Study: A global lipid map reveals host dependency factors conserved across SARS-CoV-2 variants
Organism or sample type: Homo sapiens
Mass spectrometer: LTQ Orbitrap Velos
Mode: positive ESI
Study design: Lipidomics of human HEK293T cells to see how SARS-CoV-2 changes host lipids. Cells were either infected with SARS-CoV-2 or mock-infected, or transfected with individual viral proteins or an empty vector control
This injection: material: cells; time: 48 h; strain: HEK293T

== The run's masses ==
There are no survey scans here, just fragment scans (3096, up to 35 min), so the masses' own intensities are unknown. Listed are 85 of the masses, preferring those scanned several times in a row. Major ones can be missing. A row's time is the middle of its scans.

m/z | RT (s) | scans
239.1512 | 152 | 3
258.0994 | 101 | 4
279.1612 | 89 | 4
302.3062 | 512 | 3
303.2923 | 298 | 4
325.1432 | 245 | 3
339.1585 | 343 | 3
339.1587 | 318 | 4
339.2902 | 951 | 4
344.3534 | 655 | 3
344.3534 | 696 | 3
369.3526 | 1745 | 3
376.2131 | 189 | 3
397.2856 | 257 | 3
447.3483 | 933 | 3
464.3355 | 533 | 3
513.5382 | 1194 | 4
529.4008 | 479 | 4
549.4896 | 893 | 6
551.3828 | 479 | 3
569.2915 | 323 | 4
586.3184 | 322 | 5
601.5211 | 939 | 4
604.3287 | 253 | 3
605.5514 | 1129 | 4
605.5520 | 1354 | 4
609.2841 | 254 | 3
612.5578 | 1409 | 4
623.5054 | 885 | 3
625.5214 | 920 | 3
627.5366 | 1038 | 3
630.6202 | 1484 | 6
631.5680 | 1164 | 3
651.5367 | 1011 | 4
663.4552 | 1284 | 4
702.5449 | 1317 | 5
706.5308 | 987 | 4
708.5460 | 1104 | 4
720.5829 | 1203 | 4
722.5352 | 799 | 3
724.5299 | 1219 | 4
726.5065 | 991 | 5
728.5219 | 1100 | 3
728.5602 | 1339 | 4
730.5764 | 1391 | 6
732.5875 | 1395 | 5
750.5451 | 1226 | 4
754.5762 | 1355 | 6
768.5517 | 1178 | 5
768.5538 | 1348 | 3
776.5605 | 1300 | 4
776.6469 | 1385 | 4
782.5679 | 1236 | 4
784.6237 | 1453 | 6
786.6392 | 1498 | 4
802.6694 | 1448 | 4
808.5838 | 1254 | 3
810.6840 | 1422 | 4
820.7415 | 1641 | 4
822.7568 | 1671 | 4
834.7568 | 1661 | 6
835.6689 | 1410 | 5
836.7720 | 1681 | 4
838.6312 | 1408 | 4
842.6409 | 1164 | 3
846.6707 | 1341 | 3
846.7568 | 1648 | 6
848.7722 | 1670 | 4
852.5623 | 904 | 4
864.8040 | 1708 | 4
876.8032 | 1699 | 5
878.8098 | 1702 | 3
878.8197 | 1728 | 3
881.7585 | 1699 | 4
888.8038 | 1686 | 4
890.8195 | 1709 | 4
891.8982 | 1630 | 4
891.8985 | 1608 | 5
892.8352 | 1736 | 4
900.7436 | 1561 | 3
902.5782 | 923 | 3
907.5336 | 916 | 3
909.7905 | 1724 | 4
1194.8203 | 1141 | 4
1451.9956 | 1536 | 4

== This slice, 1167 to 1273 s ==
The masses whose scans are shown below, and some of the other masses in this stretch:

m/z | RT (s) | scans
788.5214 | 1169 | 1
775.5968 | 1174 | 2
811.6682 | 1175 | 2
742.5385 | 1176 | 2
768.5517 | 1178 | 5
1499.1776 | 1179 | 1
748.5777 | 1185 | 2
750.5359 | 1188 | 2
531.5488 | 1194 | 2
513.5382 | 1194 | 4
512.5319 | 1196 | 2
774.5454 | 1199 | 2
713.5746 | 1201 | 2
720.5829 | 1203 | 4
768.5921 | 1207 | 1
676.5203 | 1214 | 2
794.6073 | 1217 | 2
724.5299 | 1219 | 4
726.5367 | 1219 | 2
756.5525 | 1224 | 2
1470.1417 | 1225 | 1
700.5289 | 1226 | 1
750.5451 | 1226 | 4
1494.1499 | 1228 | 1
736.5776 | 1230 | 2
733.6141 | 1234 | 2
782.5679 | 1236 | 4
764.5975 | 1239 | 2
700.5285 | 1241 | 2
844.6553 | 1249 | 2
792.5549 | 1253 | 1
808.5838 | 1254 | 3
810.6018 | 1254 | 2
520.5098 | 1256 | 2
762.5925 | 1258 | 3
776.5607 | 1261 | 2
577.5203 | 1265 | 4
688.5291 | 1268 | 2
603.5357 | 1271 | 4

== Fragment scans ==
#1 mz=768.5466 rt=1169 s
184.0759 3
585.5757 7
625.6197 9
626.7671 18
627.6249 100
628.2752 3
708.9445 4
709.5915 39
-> Ion formula probably C43H77NO8P+. What was isolated is the M+2 isotope of that ion.

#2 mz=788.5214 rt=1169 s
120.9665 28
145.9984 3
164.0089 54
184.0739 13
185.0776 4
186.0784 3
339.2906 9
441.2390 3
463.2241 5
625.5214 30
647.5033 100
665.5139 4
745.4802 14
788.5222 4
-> Ion formula probably C43H76NNaO8P+.
Peak formulas, by exact mass:
- 788.5222 C43H76NNaO8P+ precursor
- 745.4802 C41H71NaO8P+ (C2H5N lost)
- 625.5214 C41H69O4+
- 463.2241 C23H37NaO6P+
- 339.2906 C21H39O3+
- 164.0089 C2H8NNaO4P+

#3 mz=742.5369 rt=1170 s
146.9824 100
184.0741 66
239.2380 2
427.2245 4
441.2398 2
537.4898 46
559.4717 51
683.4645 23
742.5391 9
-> Probably PC 31:0, C39H78NO8P, as [M+Na]+.
Peak formulas, by exact mass:
- 742.5391 C39H78NNaO8P+ precursor
- 683.4645 C36H69NaO8P+ (C3H9N lost)
- 559.4717 C34H64NaO4+
- 537.4898 C34H65O4+
- 146.9824 C2H5NaO4P+

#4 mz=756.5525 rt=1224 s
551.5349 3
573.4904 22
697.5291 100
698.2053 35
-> Ion formula probably C40H80NNaO8P+. A better scan would help confirm this. Some main peaks are unassigned, so the spectrum may be mixed.

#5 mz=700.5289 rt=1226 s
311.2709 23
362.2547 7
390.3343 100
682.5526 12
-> Composition C39H75NO7P+; not identified further. A better scan would help confirm this.

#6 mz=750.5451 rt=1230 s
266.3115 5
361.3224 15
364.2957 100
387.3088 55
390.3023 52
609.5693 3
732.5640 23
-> Ion formula probably C43H77NO7P+. A better scan would help confirm this.

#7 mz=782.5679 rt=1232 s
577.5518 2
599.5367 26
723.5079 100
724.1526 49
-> Ion formula probably C42H82NNaO8P+. Some main peaks are unassigned, so the spectrum may be mixed.

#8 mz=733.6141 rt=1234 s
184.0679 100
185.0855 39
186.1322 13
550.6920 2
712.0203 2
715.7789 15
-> Ion formula probably C41H84N2O6P+. What was isolated is the M+2 isotope of that ion.

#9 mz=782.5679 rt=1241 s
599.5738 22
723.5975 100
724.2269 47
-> Ion formula probably C42H82NNaO8P+. A better scan would help confirm this.

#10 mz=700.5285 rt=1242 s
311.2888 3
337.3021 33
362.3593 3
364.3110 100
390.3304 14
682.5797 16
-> Ion formula probably C39H75NO7P+. A better scan would help confirm this.

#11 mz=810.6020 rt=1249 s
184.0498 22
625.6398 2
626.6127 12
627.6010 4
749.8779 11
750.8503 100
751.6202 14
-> Ion formula probably C46H85NO8P+. Some main peaks are unassigned, so the spectrum may be mixed.

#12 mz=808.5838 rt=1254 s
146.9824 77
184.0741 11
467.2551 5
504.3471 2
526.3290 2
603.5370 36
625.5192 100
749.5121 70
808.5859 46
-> Ion formula probably C44H84NNaO8P+.
Peak formulas, by exact mass:
- 808.5859 C44H84NNaO8P+ precursor
- 749.5121 C41H75NaO8P+ (C3H9N lost)
- 603.5370 C39H71O4+
- 467.2551 C23H41NaO6P+
- 146.9824 C2H5NaO4P+

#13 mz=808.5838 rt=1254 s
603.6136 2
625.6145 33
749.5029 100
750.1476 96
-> Ion formula probably C44H84NNaO8P+. A better scan would help confirm this.

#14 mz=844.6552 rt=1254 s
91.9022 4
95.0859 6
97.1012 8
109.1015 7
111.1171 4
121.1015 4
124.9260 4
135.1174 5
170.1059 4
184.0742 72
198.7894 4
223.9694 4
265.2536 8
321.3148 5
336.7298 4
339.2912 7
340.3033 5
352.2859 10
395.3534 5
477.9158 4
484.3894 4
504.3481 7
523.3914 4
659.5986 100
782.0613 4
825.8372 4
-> By mass alone: 109.1015 C8H13+, 97.1012 C7H13+, 95.0859 C7H11+. No formula scored well. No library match.

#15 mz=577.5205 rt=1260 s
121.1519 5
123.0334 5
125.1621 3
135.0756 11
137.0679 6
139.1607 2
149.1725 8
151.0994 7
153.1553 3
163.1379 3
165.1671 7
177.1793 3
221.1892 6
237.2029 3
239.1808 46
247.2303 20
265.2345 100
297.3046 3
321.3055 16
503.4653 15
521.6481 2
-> Composition C37H69O4+; not identified further. A better scan would help confirm this. Some main peaks are unassigned, so the spectrum may be mixed.

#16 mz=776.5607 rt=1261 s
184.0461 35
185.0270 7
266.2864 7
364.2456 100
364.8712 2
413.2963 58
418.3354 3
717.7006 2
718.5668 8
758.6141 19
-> Ion formula probably C45H79NO7P+. A better scan would help confirm this.

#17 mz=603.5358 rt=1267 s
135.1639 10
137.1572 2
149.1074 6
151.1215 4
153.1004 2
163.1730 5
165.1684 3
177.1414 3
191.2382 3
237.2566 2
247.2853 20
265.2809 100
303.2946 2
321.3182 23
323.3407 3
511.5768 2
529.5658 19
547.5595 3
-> Ion formula probably C39H71O4+. A better scan would help confirm this. Some main peaks are unassigned, so the spectrum may be mixed.

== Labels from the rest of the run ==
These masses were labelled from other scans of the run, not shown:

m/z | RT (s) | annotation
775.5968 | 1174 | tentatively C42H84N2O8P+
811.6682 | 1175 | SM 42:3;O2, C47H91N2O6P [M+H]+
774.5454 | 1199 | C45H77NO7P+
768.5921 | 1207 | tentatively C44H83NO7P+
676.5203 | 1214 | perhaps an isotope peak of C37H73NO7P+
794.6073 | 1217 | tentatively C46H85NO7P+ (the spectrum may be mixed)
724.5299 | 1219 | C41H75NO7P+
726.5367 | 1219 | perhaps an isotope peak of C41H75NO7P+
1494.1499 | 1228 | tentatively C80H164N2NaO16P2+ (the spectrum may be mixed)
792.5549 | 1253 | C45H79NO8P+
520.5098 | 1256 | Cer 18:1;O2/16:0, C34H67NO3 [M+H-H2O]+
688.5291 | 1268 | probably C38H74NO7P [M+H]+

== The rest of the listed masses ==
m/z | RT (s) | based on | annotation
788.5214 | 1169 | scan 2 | tentatively C43H76NNaO8P+
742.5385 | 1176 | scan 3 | likely PC 31:0, C39H78NO8P [M+Na]+
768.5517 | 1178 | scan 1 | perhaps an isotope peak of C43H77NO8P+
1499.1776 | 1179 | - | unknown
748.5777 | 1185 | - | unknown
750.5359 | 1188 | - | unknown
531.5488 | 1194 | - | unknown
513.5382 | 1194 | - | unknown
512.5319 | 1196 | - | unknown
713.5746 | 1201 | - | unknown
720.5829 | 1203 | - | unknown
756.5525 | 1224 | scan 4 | tentatively C40H80NNaO8P+ (the spectrum may be mixed)
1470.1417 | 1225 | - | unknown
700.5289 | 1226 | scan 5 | probably C39H75NO7P+
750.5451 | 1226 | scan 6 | tentatively C43H77NO7P+
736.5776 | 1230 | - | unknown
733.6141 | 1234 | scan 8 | perhaps an isotope peak of C41H84N2O6P+
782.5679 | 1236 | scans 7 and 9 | tentatively C42H82NNaO8P+ (the spectrum may be mixed)
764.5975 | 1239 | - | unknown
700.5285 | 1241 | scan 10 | tentatively C39H75NO7P+
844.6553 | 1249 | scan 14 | unknown
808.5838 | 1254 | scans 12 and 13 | tentatively C44H84NNaO8P+
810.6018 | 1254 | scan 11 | tentatively C46H85NO8P+ (the spectrum may be mixed)
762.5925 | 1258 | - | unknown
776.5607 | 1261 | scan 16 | tentatively C45H79NO7P+
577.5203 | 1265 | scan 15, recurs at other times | probably C37H69O4+ (the spectrum may be mixed) (perhaps background, or a peak's tail)
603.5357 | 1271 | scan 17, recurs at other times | tentatively C39H71O4+ (the spectrum may be mixed) (perhaps background, or a peak's tail)